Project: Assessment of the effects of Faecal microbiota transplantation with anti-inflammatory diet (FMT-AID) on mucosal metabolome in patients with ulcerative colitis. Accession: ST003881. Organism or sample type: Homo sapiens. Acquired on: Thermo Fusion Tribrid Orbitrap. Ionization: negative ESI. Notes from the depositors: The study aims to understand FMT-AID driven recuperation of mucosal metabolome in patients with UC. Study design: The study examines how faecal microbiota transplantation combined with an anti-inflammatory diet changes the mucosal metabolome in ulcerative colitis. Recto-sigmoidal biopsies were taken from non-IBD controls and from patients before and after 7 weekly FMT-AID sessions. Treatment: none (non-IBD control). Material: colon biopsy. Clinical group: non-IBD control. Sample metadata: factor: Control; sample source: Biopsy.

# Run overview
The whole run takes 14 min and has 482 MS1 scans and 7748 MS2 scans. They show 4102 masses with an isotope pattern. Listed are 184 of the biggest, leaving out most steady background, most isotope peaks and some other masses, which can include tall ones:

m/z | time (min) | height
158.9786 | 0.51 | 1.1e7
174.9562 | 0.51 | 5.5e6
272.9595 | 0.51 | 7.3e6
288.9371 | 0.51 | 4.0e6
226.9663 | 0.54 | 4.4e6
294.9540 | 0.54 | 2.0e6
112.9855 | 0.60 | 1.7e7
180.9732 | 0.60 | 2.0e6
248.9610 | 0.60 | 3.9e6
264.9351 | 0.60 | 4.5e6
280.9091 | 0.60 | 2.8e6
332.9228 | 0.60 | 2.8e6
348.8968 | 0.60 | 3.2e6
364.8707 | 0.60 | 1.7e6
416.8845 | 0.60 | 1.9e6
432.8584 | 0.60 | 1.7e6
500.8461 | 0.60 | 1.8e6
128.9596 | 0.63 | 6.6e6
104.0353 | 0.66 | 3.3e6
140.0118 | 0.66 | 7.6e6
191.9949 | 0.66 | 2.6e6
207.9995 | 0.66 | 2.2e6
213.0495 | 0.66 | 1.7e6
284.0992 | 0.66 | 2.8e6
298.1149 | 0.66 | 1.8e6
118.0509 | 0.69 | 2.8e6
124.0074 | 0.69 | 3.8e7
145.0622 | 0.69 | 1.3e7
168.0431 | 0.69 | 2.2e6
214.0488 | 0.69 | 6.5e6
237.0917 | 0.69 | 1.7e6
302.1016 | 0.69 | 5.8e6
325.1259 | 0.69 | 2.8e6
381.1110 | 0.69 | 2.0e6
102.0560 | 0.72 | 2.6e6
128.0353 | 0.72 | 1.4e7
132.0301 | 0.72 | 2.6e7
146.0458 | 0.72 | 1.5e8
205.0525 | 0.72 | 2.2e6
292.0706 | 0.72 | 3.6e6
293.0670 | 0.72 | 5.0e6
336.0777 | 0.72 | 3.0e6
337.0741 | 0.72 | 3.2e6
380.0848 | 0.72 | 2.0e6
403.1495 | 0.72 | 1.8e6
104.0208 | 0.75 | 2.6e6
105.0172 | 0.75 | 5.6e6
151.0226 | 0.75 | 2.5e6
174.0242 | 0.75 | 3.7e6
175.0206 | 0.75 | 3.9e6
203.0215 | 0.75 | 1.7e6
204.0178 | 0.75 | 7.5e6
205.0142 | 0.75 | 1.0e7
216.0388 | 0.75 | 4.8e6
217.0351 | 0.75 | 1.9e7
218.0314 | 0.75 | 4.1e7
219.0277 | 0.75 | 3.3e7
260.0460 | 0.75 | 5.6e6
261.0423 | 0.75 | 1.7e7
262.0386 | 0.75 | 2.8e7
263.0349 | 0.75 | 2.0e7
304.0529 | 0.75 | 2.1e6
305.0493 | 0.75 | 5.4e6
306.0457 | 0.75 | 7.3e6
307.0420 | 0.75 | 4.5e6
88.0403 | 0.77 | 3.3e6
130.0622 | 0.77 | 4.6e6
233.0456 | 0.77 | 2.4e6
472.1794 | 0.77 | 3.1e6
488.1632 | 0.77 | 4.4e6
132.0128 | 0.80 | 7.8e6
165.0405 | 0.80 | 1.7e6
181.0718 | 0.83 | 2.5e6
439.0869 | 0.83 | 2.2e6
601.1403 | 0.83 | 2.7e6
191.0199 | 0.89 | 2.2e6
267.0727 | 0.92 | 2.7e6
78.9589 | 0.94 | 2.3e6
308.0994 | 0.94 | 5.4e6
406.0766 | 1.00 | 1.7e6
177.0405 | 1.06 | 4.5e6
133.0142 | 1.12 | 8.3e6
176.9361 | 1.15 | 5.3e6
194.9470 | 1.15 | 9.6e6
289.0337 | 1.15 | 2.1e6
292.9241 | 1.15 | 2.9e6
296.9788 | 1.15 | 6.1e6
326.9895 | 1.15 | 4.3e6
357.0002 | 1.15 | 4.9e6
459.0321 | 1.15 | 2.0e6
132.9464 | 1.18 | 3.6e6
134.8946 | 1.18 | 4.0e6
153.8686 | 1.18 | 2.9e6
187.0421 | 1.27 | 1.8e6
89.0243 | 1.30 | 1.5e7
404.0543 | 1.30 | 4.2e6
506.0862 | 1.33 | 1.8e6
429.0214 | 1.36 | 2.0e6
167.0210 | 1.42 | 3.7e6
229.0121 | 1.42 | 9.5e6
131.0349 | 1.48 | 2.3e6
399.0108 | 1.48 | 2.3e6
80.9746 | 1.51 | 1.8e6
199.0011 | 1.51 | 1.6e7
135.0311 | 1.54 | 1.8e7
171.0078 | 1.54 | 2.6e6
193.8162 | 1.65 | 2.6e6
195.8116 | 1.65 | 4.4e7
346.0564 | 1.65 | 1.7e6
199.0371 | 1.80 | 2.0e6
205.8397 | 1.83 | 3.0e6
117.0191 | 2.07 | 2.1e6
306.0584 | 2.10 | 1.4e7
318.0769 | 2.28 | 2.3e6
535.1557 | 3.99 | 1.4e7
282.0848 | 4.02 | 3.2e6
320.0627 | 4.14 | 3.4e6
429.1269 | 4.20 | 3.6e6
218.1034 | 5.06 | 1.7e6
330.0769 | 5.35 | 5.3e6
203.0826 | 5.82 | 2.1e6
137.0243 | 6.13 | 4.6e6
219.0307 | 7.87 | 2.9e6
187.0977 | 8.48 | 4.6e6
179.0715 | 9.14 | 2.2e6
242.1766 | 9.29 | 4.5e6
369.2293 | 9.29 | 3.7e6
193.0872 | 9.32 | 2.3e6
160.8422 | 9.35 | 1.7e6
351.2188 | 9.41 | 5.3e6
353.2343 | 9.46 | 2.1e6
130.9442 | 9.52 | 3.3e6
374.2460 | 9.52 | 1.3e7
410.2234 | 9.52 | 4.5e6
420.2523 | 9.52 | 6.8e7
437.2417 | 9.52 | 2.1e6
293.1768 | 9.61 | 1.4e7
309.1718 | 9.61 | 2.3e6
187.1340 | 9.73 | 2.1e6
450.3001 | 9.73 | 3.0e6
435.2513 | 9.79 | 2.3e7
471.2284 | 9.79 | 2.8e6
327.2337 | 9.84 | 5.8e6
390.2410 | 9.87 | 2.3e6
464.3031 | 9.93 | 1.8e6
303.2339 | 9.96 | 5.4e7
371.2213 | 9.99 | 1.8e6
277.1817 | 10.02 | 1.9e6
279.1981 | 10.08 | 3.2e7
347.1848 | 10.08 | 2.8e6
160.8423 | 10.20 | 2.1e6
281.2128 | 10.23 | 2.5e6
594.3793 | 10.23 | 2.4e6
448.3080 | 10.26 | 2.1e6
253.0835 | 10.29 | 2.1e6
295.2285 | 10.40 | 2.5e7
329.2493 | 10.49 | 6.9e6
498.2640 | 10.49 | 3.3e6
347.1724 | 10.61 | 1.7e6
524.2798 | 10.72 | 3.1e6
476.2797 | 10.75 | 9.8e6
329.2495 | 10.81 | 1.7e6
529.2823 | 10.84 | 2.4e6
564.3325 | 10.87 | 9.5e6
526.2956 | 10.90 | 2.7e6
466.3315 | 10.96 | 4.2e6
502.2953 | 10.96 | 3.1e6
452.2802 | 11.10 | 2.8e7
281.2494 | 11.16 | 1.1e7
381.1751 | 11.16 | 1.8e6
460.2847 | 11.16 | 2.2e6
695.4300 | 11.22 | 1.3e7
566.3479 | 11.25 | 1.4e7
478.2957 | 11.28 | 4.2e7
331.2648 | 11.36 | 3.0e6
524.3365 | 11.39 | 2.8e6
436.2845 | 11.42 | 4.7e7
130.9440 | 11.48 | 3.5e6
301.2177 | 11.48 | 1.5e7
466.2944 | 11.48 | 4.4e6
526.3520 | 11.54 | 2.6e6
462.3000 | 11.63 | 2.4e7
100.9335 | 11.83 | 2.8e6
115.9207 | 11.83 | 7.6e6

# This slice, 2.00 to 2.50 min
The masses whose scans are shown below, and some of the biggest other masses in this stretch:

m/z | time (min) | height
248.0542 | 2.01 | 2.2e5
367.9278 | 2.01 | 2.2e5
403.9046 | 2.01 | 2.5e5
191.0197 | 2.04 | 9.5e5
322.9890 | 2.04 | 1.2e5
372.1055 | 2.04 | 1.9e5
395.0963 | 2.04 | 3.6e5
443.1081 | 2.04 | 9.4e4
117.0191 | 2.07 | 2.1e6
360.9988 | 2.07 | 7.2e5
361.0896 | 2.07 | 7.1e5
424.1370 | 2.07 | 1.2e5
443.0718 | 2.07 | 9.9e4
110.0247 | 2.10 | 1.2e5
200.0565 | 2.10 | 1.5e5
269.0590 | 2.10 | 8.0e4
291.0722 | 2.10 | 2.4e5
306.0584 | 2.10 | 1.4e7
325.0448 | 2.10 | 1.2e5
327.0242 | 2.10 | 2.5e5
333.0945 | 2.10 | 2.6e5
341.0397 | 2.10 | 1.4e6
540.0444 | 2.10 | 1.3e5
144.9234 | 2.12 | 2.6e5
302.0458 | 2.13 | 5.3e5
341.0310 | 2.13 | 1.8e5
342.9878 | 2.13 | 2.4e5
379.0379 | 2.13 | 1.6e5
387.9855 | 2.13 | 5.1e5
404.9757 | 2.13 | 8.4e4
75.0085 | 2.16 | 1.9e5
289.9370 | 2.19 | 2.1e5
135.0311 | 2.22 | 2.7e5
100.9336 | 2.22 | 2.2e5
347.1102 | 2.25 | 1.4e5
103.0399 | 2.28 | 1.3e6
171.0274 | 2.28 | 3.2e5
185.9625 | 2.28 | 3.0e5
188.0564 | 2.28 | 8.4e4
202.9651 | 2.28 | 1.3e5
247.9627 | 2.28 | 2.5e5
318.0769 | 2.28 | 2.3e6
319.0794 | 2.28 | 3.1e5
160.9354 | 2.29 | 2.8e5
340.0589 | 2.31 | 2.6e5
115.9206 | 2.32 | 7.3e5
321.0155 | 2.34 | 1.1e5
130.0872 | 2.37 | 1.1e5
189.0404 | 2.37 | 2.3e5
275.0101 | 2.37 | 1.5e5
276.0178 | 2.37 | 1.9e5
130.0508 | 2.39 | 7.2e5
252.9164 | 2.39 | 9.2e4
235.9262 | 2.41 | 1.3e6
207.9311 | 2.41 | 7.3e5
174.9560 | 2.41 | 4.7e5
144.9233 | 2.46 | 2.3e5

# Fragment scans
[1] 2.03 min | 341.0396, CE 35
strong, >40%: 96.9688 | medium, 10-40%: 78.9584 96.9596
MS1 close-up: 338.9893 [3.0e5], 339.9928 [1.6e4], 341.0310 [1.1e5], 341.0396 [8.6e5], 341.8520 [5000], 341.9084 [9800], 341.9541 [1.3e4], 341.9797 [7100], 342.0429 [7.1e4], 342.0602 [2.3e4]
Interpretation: Likely inorganic or metal-containing ion.

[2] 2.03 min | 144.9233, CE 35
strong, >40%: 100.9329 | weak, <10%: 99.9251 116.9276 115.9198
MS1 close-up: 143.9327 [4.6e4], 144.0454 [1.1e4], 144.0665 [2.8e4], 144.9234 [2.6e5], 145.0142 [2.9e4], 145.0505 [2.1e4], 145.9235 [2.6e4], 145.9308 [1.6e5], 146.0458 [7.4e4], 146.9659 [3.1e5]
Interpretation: Likely inorganic or metal-containing ion.

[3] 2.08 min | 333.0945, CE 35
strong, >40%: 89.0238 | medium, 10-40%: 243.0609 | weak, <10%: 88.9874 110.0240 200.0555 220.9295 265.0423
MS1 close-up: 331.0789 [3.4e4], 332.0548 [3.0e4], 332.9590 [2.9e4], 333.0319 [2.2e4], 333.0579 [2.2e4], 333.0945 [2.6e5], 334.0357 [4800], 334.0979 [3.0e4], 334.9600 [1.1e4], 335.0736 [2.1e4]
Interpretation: C12H17N2O9-; most likely C12H18N2O9 as [M-H]-. No structure assigned.
Assigned peaks: 243.0609 C9H11N2O6- (C3H6O3 lost); 110.0240 C5H4NO2-; 89.0238 C3H5O3-; 88.9874 C2HO4-

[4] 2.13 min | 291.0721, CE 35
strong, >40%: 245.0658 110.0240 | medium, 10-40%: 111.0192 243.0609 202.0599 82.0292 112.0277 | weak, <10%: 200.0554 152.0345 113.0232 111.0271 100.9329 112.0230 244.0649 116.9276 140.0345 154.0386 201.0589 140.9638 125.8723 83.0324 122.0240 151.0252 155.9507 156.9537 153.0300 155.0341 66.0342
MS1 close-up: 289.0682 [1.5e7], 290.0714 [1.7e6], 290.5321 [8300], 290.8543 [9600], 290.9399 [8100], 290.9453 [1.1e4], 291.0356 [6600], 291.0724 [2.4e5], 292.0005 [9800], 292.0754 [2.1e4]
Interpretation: Formula: undetermined. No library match.

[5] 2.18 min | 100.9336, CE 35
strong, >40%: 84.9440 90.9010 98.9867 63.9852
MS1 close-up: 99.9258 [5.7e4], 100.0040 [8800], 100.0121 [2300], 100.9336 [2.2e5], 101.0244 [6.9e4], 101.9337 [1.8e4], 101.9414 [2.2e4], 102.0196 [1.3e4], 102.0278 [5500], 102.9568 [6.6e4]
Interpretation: Likely inorganic or metal-containing ion.

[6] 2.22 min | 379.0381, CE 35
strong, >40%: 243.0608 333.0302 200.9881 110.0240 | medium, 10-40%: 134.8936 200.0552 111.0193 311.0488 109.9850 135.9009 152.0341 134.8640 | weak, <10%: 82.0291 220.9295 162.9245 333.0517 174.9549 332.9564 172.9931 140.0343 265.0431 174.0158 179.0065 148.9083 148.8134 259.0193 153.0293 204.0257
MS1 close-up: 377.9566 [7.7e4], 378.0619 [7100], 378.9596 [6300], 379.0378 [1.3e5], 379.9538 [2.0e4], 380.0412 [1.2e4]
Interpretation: Mass differences fit CH2O2 to 333.0302. Tentative formulas, best first: C13H16ClN2O7S-, score 0.10. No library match.

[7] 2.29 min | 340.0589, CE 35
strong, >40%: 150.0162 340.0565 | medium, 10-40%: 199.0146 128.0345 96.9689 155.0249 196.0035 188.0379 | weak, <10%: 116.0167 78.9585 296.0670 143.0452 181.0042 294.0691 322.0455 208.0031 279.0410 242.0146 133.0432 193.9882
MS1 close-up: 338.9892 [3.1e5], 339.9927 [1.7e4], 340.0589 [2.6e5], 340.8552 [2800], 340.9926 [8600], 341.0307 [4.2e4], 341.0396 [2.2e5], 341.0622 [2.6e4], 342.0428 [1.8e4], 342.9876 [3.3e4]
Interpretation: Tentatively NC(CSCN1C(=O)CCC1C(=O)O)C(=O)NCC(=O)O or a related isomer (C11H17N3O6S, [M+Na-2H]-). Likely class: Carboxylic acids and derivatives. Another ion of the same compound would help confirm this.
Assigned peaks: 340.0565 C11H15N3NaO6S- (precursor); 322.0455 C11H13N3NaO5S- (H2O lost); 296.0670 C10H15N3NaO4S- (CO2 lost); 294.0691 C10H13N3NaO6- (CH2S lost); 279.0410 C10H12N2NaO4S- (CH3NO2 lost); 208.0031 C7H7NNaO3S-; 196.0035 C6H7NNaO3S-; 188.0379 C7H10NO3S-; 181.0042 C5H6N2NaO2S-; 150.0162 C5H5NNaO3-; 143.0452 C5H7N2O3-; 128.0345 C5H6NO3-; 116.0167 C4H6NOS-

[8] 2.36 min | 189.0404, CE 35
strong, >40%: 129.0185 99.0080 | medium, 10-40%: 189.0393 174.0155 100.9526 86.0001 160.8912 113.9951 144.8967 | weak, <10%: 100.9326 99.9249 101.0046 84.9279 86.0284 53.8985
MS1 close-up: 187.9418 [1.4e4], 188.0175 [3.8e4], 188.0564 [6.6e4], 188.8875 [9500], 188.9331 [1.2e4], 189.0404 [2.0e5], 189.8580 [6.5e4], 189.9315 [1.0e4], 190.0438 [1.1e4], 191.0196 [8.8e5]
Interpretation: Ion formula C7H9O6-; adduct and structure open.
Assigned peaks: 189.0393 C7H9O6- (precursor); 174.0155 C6H6O6-•; 129.0185 C5H5O4- (C2H4O2 lost); 113.9951 C4H2O4-•; 99.0080 C4H3O3- (C3H6O3 lost)

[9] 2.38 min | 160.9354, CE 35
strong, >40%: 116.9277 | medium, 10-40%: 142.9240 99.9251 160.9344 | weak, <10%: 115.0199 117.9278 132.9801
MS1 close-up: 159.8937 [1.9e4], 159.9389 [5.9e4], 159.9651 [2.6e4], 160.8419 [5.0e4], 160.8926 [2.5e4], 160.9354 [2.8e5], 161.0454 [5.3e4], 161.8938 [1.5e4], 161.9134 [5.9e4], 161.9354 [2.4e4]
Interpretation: Likely inorganic or metal-containing ion.

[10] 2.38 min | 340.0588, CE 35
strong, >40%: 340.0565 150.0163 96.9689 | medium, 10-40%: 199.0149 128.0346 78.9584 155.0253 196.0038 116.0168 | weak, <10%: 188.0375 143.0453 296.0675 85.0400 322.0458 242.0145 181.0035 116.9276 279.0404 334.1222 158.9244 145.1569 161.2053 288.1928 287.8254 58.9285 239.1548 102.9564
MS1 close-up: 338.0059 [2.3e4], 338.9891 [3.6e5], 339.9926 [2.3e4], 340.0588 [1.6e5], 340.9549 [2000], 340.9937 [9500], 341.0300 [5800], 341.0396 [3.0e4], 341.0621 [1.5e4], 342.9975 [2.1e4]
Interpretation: Tentatively NC(CSCN1C(=O)CCC1C(=O)O)C(=O)NCC(=O)O or a related isomer (C11H17N3O6S, [M+Na-2H]-). Likely class: Carboxylic acids and derivatives. Another ion of the same compound would help confirm this.
Assigned peaks: 340.0565 C11H15N3NaO6S- (precursor); 322.0458 C11H13N3NaO5S- (H2O lost); 296.0675 C10H15N3NaO4S- (CO2 lost); 199.0149 C5H8N2NaO3S-; 196.0038 C6H7NNaO3S-; 188.0375 C7H10NO3S-; 181.0035 C5H6N2NaO2S-; 155.0253 C4H8N2NaOS-; 150.0163 C5H5NNaO3-; 143.0453 C5H7N2O3-; 128.0346 C5H6NO3-; 116.0168 C4H6NOS-; 85.0400 C3H5N2O-

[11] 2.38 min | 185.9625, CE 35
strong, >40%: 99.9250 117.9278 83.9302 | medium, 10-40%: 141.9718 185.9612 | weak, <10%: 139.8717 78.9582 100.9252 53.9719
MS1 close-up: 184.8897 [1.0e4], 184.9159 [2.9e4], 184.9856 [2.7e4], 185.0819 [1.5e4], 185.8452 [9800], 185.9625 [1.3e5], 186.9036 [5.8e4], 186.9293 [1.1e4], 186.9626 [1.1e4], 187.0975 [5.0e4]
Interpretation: Likely inorganic or metal-containing ion.

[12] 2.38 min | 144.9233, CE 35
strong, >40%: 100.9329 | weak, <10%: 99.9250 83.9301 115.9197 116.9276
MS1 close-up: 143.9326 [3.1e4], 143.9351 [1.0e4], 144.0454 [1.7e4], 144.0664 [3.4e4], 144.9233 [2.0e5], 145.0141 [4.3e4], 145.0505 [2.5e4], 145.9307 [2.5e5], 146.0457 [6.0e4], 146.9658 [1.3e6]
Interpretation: Likely inorganic or metal-containing ion.

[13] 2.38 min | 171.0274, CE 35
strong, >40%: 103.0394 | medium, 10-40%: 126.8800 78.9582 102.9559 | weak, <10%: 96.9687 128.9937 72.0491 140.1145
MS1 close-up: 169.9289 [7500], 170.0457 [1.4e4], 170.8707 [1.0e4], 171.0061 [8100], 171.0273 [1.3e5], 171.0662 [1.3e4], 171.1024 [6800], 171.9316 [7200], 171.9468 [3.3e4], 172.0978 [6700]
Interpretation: C5H8NaO5-; most likely C4H8O3 as [M-H+HCOONa]-. No structure assigned. Another ion of the same compound would help confirm this.
Assigned peaks: 103.0394 C4H7O3- (CHNaO2 lost)

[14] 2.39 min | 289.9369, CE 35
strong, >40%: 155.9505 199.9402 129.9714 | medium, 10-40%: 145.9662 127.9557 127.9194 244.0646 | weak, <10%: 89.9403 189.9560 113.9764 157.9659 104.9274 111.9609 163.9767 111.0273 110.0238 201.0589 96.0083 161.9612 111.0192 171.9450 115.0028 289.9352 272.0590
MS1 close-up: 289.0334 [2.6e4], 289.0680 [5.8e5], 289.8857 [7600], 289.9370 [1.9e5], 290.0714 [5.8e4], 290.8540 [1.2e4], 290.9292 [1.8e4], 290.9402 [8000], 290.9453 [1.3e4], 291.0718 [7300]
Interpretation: Likely inorganic or metal-containing ion.

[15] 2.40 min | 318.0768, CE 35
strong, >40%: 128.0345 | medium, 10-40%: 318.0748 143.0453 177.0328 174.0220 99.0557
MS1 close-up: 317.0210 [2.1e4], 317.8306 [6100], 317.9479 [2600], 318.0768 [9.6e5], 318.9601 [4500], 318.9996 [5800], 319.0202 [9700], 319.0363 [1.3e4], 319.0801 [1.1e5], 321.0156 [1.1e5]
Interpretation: Elutes with scan 7, and together they fit one molecule, C11H17N3O6S, as [M+Na-2H]- there and [M-H]- here. Tentatively NC(CSCN1C(=O)CCC1C(=O)O)C(=O)NCC(=O)O or a related isomer (C11H17N3O6S, [M-H]-). Likely class: Carboxylic acids and derivatives.
Assigned peaks: 318.0748 C11H16N3O6S- (precursor); 177.0328 C5H9N2O3S-; 174.0220 C6H8NO3S-; 143.0453 C5H7N2O3-; 128.0345 C5H6NO3-; 99.0557 C4H7N2O-

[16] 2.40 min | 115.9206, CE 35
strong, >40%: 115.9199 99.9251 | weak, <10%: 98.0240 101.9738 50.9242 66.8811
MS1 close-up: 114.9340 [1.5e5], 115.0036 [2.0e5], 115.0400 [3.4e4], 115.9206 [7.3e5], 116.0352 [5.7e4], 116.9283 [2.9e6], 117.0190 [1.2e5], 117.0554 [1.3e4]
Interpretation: Likely inorganic or metal-containing ion.

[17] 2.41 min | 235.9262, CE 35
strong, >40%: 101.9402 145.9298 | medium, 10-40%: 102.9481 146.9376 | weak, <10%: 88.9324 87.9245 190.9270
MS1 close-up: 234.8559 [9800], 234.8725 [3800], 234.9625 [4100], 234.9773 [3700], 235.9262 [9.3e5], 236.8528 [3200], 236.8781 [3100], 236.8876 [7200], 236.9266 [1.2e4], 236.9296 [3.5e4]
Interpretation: Likely inorganic or metal-containing ion.

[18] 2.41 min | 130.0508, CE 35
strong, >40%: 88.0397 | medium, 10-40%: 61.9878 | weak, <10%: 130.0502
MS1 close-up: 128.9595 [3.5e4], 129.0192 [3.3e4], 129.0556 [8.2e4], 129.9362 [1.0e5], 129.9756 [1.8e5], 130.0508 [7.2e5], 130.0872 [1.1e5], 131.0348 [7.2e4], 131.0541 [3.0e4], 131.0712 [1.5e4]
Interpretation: Ion formula C5H8NO3-; adduct and structure open. Likely class: Carboxylic acids and derivatives.
Assigned peaks: 130.0502 C5H8NO3- (precursor); 88.0397 C3H6NO2- (C2H2O lost)

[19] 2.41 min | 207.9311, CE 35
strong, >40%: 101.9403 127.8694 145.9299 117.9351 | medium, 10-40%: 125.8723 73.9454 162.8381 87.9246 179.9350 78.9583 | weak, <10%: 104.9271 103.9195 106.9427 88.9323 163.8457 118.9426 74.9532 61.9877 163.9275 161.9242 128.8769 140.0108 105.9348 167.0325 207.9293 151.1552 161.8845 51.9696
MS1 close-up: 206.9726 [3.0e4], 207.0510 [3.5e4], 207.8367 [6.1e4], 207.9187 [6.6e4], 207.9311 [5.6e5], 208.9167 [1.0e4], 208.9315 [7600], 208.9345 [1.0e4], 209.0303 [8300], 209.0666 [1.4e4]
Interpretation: Likely inorganic or metal-containing ion.

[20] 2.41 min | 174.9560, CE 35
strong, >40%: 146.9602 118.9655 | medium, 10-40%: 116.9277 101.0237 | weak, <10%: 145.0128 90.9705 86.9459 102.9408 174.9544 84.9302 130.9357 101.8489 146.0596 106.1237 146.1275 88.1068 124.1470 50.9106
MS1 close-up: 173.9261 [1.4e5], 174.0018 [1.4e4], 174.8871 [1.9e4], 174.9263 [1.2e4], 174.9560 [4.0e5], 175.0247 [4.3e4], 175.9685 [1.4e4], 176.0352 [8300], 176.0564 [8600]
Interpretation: Likely calcium adduct ion: CaC3H3O6-.

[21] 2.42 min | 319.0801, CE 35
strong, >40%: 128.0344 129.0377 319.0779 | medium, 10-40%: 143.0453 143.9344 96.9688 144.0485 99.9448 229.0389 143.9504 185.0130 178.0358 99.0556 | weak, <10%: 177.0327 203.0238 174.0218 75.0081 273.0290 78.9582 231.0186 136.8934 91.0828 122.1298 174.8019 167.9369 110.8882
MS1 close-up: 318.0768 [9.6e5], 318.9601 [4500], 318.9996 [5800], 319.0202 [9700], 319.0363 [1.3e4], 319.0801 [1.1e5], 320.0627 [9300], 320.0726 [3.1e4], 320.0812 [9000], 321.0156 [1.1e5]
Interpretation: Tentatively NC(CSCN1C(=O)CCC1C(=O)O)C(=O)NCC(=O)O or a related isomer (C11H17N3O6S, [M-H]-). Likely class: Carboxylic acids and derivatives. The selected precursor is its M+1 isotope peak.

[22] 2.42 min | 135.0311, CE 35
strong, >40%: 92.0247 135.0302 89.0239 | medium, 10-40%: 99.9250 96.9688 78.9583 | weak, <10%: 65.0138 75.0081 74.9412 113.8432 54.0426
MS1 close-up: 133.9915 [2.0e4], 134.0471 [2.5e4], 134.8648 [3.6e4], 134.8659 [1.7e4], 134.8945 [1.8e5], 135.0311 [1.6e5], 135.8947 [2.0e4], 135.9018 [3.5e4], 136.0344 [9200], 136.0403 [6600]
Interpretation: Ion formula C5H3N4O-; adduct and structure open. The spectrum may be mixed.

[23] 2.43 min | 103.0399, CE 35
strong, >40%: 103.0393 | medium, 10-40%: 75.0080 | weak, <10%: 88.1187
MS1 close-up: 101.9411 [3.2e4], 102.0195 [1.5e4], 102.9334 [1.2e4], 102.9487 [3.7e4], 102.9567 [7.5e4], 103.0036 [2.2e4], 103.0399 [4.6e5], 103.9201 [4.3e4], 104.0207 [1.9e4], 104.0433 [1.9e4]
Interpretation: Comes out with scan 13, and together they fit one molecule, C4H8O3, as [M-H+HCOONa]- there and [M-H]- here. That would make the ion C4H7O3-.
Assigned peaks: 103.0393 C4H7O3- (precursor); 75.0080 C2H3O3- (C2H4 lost)

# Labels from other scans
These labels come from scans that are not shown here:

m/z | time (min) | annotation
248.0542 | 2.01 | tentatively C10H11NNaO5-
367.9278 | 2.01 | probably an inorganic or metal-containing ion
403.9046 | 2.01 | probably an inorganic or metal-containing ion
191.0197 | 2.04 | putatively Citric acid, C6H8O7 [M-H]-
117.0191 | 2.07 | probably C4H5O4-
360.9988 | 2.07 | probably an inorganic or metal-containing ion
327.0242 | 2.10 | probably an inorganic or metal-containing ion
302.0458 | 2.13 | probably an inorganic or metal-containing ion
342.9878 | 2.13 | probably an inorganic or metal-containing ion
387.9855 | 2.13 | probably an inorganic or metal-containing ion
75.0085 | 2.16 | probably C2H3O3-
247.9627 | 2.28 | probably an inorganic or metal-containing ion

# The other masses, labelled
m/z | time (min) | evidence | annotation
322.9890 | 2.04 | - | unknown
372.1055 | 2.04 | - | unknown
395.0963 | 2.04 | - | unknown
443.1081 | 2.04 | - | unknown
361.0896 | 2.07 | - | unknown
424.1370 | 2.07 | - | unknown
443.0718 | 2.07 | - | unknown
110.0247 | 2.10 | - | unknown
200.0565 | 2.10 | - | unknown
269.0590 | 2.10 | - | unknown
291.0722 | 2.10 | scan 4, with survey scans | probably an isotope peak of 289.0682
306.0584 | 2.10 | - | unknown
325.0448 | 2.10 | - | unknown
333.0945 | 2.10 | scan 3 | probably C12H18N2O9 [M-H]-
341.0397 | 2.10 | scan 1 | probably an inorganic or metal-containing ion
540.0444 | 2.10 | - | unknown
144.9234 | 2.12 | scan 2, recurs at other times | probably an inorganic or metal-containing ion (perhaps background, or a peak's tail)
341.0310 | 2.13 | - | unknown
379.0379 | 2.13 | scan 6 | unknown
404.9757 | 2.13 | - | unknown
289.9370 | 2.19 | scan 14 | probably an inorganic or metal-containing ion
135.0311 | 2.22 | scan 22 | probably C5H3N4O- (the spectrum may be mixed)
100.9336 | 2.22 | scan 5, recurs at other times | probably an inorganic or metal-containing ion (perhaps background, or a peak's tail)
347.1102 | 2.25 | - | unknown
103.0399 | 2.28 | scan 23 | probably C4H8O3 [M-H]-
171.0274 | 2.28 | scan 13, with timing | probably [M-H+HCOONa]- of the molecule that gives 103.0399 (C4H8O3)
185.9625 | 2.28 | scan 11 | probably an inorganic or metal-containing ion
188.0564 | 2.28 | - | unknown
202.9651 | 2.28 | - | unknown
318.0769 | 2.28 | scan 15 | tentatively NC(CSCN1C(=O)CCC1C(=O)O)C(=O)NCC(=O)O or an isomer, C11H17N3O6S [M-H]-
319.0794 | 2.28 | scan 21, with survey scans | probably an isotope peak of 318.0769
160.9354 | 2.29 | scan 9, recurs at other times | probably an inorganic or metal-containing ion (perhaps background, or a peak's tail)
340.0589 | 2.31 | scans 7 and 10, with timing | probably [M+Na-2H]- of the molecule that gives 318.0769 (tentatively NC(CSCN1C(=O)CCC1C(=O)O)C(=O)NCC(=O)O or an isomer)
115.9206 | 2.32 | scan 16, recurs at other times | probably an inorganic or metal-containing ion (perhaps background, or a peak's tail)
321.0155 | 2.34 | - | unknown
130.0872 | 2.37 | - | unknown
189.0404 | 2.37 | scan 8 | C7H9O6-
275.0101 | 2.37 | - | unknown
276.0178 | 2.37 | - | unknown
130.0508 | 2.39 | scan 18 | C5H8NO3-
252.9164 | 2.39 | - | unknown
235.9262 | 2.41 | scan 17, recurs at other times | probably an inorganic or metal-containing ion (perhaps background, or a peak's tail)
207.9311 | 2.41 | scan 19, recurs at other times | probably an inorganic or metal-containing ion (perhaps background, or a peak's tail)
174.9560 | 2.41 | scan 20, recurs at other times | probably a calcium adduct ion (perhaps background, or a peak's tail)
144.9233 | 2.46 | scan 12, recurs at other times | probably an inorganic or metal-containing ion (perhaps background, or a peak's tail)

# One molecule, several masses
- At 2.28 min, 2 masses probably come from one molecule, tentatively NC(CSCN1C(=O)CCC1C(=O)O)C(=O)NCC(=O)O or an isomer (C11H17N3O6S): 318.0769 [M-H]- and 340.0589 [M+Na-2H]-.
- At 2.28 min, 2 masses probably come from one molecule, C4H8O3: 103.0399 [M-H]- and 171.0274 [M-H+HCOONa]-.